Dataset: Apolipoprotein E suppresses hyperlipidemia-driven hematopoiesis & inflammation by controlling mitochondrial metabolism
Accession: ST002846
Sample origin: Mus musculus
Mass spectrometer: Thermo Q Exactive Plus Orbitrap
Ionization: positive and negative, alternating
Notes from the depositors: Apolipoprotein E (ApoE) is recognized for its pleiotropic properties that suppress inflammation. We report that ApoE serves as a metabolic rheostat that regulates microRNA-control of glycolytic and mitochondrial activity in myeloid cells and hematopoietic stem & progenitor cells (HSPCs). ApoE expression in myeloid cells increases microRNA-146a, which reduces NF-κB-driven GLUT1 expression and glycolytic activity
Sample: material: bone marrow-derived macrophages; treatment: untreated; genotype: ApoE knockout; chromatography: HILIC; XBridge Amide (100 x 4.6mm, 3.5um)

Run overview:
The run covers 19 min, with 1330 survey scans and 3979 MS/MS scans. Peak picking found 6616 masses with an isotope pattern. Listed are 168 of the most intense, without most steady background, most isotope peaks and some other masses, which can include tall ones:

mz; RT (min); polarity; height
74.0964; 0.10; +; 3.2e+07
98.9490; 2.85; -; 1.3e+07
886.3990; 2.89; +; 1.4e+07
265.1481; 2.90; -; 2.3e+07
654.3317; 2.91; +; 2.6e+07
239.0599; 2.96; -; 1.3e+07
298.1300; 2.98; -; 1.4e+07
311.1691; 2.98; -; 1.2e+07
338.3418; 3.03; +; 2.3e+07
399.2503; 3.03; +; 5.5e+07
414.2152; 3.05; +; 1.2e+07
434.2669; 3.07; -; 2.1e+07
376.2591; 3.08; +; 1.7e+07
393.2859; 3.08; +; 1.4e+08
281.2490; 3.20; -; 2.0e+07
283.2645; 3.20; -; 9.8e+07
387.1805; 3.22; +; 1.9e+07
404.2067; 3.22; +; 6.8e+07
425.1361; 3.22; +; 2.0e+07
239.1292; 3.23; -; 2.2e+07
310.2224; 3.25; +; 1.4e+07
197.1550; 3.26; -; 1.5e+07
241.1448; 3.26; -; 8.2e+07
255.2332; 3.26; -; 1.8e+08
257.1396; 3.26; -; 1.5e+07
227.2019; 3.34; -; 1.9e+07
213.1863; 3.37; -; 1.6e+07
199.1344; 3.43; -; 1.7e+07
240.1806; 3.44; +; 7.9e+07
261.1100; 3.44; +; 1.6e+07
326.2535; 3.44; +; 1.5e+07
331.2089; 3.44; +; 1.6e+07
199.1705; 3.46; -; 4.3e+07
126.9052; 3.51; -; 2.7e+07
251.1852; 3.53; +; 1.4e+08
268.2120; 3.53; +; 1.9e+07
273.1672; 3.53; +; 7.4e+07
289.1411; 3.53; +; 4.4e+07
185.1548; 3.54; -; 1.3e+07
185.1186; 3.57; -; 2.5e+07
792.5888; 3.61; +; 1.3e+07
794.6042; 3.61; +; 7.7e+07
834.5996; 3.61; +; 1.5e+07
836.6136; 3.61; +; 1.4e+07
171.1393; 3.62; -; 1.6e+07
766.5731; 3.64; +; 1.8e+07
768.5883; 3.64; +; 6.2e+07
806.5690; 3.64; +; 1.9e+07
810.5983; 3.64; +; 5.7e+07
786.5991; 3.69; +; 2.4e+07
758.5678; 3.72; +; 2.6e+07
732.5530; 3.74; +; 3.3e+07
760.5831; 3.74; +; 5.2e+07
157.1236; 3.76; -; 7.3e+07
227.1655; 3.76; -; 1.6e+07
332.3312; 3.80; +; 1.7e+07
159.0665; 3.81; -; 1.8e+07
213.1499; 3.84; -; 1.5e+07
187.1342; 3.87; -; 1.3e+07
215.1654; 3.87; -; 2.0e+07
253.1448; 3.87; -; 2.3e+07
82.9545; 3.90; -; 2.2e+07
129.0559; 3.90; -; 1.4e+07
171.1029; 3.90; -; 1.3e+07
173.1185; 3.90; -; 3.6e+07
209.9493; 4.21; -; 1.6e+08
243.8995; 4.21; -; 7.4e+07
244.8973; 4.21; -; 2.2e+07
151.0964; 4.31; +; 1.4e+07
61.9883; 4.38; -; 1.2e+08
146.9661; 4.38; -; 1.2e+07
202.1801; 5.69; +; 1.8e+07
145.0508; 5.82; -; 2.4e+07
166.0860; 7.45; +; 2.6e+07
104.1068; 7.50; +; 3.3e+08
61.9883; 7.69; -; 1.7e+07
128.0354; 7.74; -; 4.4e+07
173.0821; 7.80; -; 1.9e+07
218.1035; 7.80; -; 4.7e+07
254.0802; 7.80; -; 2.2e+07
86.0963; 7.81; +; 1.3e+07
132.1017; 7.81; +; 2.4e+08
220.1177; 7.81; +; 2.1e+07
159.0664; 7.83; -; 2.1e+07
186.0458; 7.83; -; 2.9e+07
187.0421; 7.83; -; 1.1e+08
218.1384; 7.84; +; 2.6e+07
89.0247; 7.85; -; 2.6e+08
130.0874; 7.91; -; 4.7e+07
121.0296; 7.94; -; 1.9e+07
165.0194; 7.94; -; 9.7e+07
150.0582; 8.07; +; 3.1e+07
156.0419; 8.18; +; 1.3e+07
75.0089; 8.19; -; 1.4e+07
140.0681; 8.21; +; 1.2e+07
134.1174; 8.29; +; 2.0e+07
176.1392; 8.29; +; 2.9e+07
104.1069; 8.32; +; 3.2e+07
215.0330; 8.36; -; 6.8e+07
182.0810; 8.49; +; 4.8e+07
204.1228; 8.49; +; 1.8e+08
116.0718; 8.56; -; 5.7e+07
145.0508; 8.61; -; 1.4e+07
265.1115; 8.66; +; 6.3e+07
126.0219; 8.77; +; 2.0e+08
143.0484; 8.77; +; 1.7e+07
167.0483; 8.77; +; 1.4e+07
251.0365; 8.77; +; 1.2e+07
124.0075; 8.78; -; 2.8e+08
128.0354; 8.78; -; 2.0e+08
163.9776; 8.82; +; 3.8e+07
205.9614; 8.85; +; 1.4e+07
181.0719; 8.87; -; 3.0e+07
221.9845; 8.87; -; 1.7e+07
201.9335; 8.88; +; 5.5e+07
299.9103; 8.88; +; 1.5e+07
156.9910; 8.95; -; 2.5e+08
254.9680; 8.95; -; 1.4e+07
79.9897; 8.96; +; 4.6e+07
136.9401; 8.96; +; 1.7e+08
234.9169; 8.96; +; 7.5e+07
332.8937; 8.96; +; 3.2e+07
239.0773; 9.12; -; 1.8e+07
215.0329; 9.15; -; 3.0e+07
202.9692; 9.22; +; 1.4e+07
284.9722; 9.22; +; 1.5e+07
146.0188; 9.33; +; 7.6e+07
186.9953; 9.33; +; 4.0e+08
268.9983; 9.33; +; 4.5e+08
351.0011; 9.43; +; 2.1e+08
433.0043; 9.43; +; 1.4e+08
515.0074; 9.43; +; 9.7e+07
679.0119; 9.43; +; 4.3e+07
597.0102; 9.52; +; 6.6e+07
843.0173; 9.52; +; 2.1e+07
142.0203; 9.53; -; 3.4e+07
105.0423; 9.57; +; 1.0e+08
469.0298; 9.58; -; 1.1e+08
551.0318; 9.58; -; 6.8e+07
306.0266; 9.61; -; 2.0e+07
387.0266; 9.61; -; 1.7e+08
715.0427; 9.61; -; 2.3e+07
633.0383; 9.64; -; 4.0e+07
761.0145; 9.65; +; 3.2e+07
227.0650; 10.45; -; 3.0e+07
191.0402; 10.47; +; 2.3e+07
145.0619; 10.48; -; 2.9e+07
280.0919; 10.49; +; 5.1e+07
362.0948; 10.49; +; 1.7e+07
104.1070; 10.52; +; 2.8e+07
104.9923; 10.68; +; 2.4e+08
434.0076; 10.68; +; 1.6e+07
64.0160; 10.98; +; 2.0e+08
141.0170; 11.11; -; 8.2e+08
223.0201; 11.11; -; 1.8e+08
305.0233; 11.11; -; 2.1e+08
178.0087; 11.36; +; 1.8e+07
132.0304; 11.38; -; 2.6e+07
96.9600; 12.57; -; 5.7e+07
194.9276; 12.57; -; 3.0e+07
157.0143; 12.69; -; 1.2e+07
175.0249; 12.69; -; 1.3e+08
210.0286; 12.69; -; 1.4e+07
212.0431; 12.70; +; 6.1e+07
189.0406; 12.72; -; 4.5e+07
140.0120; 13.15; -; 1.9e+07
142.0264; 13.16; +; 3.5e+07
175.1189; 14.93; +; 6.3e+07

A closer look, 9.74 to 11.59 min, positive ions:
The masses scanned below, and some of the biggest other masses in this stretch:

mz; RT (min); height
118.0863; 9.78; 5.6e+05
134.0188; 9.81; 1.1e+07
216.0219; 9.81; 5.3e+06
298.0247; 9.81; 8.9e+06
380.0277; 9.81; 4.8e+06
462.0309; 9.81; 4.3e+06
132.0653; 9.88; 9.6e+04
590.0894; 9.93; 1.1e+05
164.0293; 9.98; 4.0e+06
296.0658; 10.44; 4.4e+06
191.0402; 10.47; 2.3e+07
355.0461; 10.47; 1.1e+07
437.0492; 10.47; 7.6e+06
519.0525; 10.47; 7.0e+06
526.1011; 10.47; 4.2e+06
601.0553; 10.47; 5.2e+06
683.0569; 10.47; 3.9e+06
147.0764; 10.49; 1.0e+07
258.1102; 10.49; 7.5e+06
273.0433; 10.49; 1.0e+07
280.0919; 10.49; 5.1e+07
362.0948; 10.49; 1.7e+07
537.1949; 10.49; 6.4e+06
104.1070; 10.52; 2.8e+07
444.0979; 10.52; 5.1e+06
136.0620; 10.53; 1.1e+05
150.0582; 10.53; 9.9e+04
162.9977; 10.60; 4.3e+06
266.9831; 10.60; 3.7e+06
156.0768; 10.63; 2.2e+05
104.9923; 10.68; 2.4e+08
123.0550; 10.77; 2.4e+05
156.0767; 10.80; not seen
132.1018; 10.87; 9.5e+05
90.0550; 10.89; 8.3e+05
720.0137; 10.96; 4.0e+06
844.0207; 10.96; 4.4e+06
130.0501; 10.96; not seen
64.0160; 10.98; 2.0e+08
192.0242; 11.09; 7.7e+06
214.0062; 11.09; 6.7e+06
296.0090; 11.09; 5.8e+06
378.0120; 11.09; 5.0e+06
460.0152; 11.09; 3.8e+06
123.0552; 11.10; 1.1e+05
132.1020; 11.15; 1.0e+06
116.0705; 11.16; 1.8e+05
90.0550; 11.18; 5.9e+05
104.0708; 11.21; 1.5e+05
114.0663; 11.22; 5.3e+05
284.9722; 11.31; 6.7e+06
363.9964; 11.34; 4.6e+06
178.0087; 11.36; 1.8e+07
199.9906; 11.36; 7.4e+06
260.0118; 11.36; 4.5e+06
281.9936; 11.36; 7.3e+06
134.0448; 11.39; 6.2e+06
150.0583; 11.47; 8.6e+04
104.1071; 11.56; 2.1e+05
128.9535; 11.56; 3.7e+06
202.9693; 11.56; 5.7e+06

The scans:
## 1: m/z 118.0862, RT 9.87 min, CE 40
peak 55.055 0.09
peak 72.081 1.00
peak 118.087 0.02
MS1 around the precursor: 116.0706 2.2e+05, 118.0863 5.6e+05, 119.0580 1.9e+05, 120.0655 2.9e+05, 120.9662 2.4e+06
Composition C5H12NO2+; not identified further. Likely class: Carboxylic acids and derivatives.
Annotated peaks: 118.087 C5H12NO2+ (precursor); 72.081 C4H10N+ (CH2O2 lost); 55.055 C4H7+ (CH5NO2 lost)

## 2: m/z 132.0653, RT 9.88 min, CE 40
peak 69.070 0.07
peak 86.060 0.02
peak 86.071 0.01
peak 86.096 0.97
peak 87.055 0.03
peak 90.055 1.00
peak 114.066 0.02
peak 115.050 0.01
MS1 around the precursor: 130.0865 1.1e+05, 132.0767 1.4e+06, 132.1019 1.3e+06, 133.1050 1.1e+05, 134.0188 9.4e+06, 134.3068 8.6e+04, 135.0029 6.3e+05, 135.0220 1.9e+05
Ion C5H10NO3+, likely [M+H]+ of C5H9NO3; structure open. Likely class: Carboxylic acids and derivatives. The spectrum may be mixed.
Annotated peaks: 90.055 C3H8NO2+ (C2H2O lost)
Ranked candidates for C5H9NO3 [M+H]+: N-acetylalanine, CC(=O)NC(C)C(=O)O: 0.44; 4-hydroxyproline, O=C(O)C1CC(O)CN1: 0.05; N-Acetyl-beta-alanine, CC(=O)NCCC(=O)O: 0.03; none of these: 0.48

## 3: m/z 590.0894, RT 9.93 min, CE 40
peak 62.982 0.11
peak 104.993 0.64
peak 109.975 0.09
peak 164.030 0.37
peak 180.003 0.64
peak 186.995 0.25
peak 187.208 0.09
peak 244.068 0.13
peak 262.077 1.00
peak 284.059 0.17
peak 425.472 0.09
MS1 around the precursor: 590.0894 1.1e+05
Ion formula probably C16H26N5O15P2+.
Annotated peaks: 262.077 C6H16NO10+; 244.068 C7H10N5O5+; 164.030 C3H6N3O5+
Ranked candidates for C16H25N5O15P2 [M+H]+: GDP-L-fucose, CC1OC(OP(=O)(O)OP(=O)(O)OCC2OC(n3cnc4c(=O)[nH]c(N)nc43)C(O)C2O)C(O)C(O)C1O: 0.17; none of these: 0.83

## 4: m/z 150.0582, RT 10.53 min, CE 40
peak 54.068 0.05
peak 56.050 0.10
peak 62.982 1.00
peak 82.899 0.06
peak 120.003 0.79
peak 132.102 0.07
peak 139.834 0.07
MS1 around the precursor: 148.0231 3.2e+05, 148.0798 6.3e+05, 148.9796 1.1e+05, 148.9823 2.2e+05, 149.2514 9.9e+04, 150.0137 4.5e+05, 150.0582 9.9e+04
Composition C5H12NO2S+; not identified further. A better scan would help confirm this. Much of the strong signal is not assigned to this ion. The spectrum may be mixed.

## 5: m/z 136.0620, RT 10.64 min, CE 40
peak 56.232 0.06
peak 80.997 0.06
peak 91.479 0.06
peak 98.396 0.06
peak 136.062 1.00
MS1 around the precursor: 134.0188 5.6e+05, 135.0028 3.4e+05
Ion formula probably C5H6N5+. A better scan would help confirm this.

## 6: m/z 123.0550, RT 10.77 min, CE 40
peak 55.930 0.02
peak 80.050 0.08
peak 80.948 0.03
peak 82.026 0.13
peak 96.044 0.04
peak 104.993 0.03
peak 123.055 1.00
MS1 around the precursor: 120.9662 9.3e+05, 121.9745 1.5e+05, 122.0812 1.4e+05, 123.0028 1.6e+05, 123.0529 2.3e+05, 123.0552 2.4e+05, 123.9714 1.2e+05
Ion formula probably C6H7N2O+. The spectrum may be mixed.

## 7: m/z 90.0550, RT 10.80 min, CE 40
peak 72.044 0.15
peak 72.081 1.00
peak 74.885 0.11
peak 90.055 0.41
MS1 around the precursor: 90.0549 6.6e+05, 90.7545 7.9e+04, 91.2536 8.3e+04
Ion C3H8NO2+, likely [M+H]+ of C3H7NO2; structure open.

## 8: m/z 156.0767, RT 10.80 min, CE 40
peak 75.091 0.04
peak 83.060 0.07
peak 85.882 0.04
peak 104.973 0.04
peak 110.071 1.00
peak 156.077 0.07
Ion C6H10N3O2+, likely [M+H]+ of C6H9N3O2; structure open.
Annotated peaks: 156.077 C6H10N3O2+ (precursor); 110.071 C5H8N3+ (CH2O2 lost); 83.060 C4H7N2+ (C2H3NO2 lost)
Ranked candidates for C6H9N3O2 [M+H]+: histidine, NC(Cc1c[nH]cn1)C(=O)O: 0.15; none of these: 0.85

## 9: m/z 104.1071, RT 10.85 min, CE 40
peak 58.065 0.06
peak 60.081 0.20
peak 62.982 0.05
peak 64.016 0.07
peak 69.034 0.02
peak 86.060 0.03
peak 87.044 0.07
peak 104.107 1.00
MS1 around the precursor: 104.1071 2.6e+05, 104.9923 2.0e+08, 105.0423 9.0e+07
[M]+ of C5H14NO; a weak lead is Choline, C[N+](C)(C)CCO or something close to it. Likely class: Organonitrogen compounds.
Annotated peaks: 104.107 C5H14NO+ (precursor); 60.081 C3H10N+ (C2H4O lost); 58.065 C3H8N+ (C2H6O lost)
Ranked candidates for C5H14NO [M]+: Choline, C[N+](C)(C)CCO: 0.46; none of these: 0.54

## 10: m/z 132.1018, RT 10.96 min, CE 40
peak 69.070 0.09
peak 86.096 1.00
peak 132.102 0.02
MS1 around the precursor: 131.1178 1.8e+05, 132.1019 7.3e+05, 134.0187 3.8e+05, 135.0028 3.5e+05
[M+H]+ of C6H13NO2; a weak lead is Isoleucine, CCC(C)C(N)C(=O)O or something close to it. Likely class: Carboxylic acids and derivatives.
Annotated peaks: 132.102 C6H14NO2+ (precursor); 86.096 C5H12N+ (CH2O2 lost); 69.070 C5H9+ (CH5NO2 lost)
Ranked candidates for C6H13NO2 [M+H]+: Isoleucine, CCC(C)C(N)C(=O)O: 0.26; Leucine, CC(C)CC(N)C(=O)O: 0.09; Norleucine, CCCCC(N)C(=O)O: 0.03; none of these: 0.62

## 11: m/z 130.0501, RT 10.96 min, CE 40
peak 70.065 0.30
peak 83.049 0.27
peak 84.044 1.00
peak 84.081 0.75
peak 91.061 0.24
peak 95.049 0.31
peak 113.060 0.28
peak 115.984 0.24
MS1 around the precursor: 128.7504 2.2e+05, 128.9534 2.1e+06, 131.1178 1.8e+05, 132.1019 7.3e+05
Ion C5H8NO3+, likely [M+H]+ of C5H7NO3; structure open.

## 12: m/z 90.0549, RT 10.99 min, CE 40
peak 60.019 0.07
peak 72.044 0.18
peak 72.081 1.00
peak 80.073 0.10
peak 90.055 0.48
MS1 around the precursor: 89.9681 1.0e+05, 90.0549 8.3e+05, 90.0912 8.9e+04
Ion C3H8NO2+, likely [M+H]+ of C3H7NO2; structure open.

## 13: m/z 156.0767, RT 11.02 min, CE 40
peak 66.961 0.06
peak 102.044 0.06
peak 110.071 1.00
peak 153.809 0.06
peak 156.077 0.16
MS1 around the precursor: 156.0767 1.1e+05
Ion C6H10N3O2+, likely [M+H]+ of C6H9N3O2; structure open.
Annotated peaks: 156.077 C6H10N3O2+ (precursor); 110.071 C5H8N3+ (CH2O2 lost)
Ranked candidates for C6H9N3O2 [M+H]+: histidine, NC(Cc1c[nH]cn1)C(=O)O: 0.34; 3-(1-Pyrazolyl)-alanine, NC(Cn1cccn1)C(=O)O: 0.05; Cc1ncc(N)n1CC(=O)O (in silico): 0.04; none of these: 0.57

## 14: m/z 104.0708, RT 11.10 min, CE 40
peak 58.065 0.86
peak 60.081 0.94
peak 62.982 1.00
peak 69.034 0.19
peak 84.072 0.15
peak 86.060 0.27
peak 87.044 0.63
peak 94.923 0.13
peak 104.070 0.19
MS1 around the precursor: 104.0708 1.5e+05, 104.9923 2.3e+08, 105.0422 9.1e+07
Ion C4H10NO2+, likely [M+H]+ of C4H9NO2; structure open. The spectrum may be mixed.
Annotated peaks: 104.070 C4H10NO2+ (precursor); 87.044 C4H7O2+ (NH3 lost); 86.060 C4H8NO+ (H2O lost); 69.034 C4H5O+ (H2O + NH3 lost); 60.081 C3H10N+ (CO2 lost); 58.065 C3H8N+ (CH2O2 lost)
Ranked candidates for C4H9NO2 [M+H]+: gamma-Aminobutyric acid, NCCCC(=O)O: 0.32; 2-aminobutyric acid, CCC(N)C(=O)O: 0.03; none of these: 0.65

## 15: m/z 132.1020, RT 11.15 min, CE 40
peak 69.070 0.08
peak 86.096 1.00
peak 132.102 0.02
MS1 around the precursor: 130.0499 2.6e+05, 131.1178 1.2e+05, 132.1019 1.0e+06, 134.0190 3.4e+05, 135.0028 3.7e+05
[M+H]+ of C6H13NO2; a weak lead is Isoleucine, CCC(C)C(N)C(=O)O or something close to it. Likely class: Carboxylic acids and derivatives.
Annotated peaks: 132.102 C6H14NO2+ (precursor); 86.096 C5H12N+ (CH2O2 lost); 69.070 C5H9+ (CH5NO2 lost)
Ranked candidates for C6H13NO2 [M+H]+: Isoleucine, CCC(C)C(N)C(=O)O: 0.26; Leucine, CC(C)CC(N)C(=O)O: 0.09; Norleucine, CCCCC(N)C(=O)O: 0.03; none of these: 0.62

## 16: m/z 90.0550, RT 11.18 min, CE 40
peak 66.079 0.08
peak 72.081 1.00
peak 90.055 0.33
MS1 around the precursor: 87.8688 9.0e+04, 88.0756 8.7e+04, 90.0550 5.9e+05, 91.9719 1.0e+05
Composition C3H8NO2+; not identified further. A better scan would help confirm this. Much of the strong signal is not assigned to this ion.

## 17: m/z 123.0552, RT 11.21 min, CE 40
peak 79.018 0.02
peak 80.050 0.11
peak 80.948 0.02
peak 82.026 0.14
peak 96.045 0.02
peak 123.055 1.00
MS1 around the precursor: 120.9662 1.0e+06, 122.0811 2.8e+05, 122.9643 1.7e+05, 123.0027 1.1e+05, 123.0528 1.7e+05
Ion formula probably C6H7N2O+. The spectrum may be mixed.

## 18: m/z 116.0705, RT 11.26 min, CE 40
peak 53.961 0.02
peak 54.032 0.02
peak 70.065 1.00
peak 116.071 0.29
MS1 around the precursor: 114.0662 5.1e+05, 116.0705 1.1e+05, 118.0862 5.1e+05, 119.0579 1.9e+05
Ion C5H10NO2+, likely [M+H]+ of C5H9NO2; structure open. Likely class: Carboxylic acids and derivatives.
Annotated peaks: 116.071 C5H10NO2+ (precursor); 70.065 C4H8N+ (CH2O2 lost)
Ranked candidates for C5H9NO2 [M+H]+: Proline, O=C(O)C1CCCN1: 0.34; Allylglycine, C=CCC(N)C(=O)O: 0.03; none of these: 0.63

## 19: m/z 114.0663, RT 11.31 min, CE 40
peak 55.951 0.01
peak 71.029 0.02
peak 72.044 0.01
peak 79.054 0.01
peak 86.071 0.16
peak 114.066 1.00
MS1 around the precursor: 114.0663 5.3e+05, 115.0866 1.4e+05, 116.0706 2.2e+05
Ion C4H8N3O+, likely [M+H]+ of C4H7N3O; structure open.
Annotated peaks: 114.066 C4H8N3O+ (precursor); 86.071 C3H8N3+ (CO lost); 72.044 C3H6NO+ (CH2N2 lost)
Ranked candidates for C4H7N3O [M+H]+: Creatinine, Cn1cc(O)nc1N: 0.25; none of these: 0.75

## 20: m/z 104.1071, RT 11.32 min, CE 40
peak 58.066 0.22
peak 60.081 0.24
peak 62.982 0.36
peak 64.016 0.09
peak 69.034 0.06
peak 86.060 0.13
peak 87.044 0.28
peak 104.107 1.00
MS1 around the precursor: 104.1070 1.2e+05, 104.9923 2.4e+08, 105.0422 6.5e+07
Composition C5H14NO+; not identified further.

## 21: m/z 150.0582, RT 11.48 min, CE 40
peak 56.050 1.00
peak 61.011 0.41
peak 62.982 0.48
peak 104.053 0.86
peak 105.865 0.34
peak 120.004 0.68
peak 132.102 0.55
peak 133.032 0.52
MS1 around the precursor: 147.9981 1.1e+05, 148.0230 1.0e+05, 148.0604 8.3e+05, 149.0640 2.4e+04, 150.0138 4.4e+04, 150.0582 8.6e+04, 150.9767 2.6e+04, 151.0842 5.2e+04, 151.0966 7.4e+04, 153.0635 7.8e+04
[M+H]+ of C5H11NO2S; best candidate, uncertain: Methionine, CSCCC(N)C(=O)O. Likely class: Carboxylic acids and derivatives.
Annotated peaks: 133.032 C5H9O2S+ (NH3 lost); 104.053 C4H10NS+ (CH2O2 lost); 61.011 C2H5S+ (C3H7NO2 lost); 56.050 C3H6N+ (C2H6O2S lost)
Ranked candidates for C5H11NO2S [M+H]+: Methionine, CSCCC(N)C(=O)O: 0.64; none of these: 0.36

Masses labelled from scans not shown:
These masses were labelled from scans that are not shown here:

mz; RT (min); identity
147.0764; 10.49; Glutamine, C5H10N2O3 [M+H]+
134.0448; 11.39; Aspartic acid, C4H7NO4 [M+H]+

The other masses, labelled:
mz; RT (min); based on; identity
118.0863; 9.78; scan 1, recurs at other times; C5H12NO2+ (perhaps background, or a peak's tail)
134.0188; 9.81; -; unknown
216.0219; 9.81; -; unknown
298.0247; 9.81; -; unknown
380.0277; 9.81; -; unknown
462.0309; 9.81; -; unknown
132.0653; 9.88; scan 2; probably C5H9NO3 [M+H]+ (the spectrum may be mixed)
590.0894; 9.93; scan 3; tentatively C16H26N5O15P2+
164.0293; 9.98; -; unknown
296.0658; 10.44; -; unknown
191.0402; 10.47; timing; probably [M+2Na-H]+ of the molecule that gives 147.0764 (Glutamine)
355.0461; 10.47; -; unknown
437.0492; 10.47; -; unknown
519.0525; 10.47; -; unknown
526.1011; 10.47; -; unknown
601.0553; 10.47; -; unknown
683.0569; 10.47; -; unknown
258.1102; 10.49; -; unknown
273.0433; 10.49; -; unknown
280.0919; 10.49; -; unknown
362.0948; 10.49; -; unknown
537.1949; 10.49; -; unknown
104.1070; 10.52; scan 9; tentatively Choline or an isomer, C5H14NO [M]+
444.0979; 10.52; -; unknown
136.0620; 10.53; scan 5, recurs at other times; tentatively C5H6N5+ (perhaps background, or a peak's tail)
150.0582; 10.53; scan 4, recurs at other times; probably C5H12NO2S+ (the spectrum may be mixed) (perhaps background, or a peak's tail)
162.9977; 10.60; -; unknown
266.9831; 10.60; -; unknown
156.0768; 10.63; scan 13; probably C6H9N3O2 [M+H]+
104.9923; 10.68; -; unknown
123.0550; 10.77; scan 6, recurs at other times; tentatively C6H7N2O+ (the spectrum may be mixed) (perhaps background, or a peak's tail)
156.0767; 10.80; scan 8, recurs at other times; probably C6H9N3O2 [M+H]+ (not in the survey scan, so doubtful) (perhaps background, or a peak's tail)
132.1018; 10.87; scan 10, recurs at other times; tentatively Isoleucine or an isomer, C6H13NO2 [M+H]+ (perhaps background, or a peak's tail)
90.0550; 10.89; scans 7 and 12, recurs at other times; probably C3H7NO2 [M+H]+ (perhaps background, or a peak's tail)
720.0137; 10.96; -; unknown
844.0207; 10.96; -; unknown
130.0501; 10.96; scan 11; probably C5H7NO3 [M+H]+ (not in the survey scan, so doubtful)
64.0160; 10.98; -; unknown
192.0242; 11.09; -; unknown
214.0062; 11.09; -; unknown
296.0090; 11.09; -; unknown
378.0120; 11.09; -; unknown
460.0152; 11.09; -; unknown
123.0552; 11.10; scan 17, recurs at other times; tentatively C6H7N2O+ (the spectrum may be mixed) (perhaps background, or a peak's tail)
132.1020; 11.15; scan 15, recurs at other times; tentatively Isoleucine or an isomer, C6H13NO2 [M+H]+ (perhaps background, or a peak's tail)
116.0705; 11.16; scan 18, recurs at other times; probably C5H9NO2 [M+H]+ (perhaps background, or a peak's tail)
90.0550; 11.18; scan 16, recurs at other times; probably C3H8NO2+ (the spectrum may be mixed) (perhaps background, or a peak's tail)
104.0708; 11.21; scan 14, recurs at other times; probably C4H9NO2 [M+H]+ (the spectrum may be mixed) (perhaps background, or a peak's tail)
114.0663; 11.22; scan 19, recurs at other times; probably C4H7N3O [M+H]+ (perhaps background, or a peak's tail)
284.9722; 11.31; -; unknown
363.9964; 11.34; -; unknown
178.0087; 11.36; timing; probably [M+2Na-H]+ of the molecule that gives 134.0448 (Aspartic acid)
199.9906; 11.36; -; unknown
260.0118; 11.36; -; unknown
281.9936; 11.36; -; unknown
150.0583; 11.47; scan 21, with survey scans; probably an isotope peak of 148.0604, and not the ion that its scan alone suggests
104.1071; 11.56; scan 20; probably C5H14NO+
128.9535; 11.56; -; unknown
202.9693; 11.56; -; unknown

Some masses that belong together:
- At 10.49 min, 2 masses probably come from one molecule, Glutamine (C5H10N2O3): 147.0764 [M+H]+ and 191.0402 [M+2Na-H]+.
- At 11.39 min, 2 masses probably come from one molecule, Aspartic acid (C4H7NO4): 134.0448 [M+H]+ and 178.0087 [M+2Na-H]+.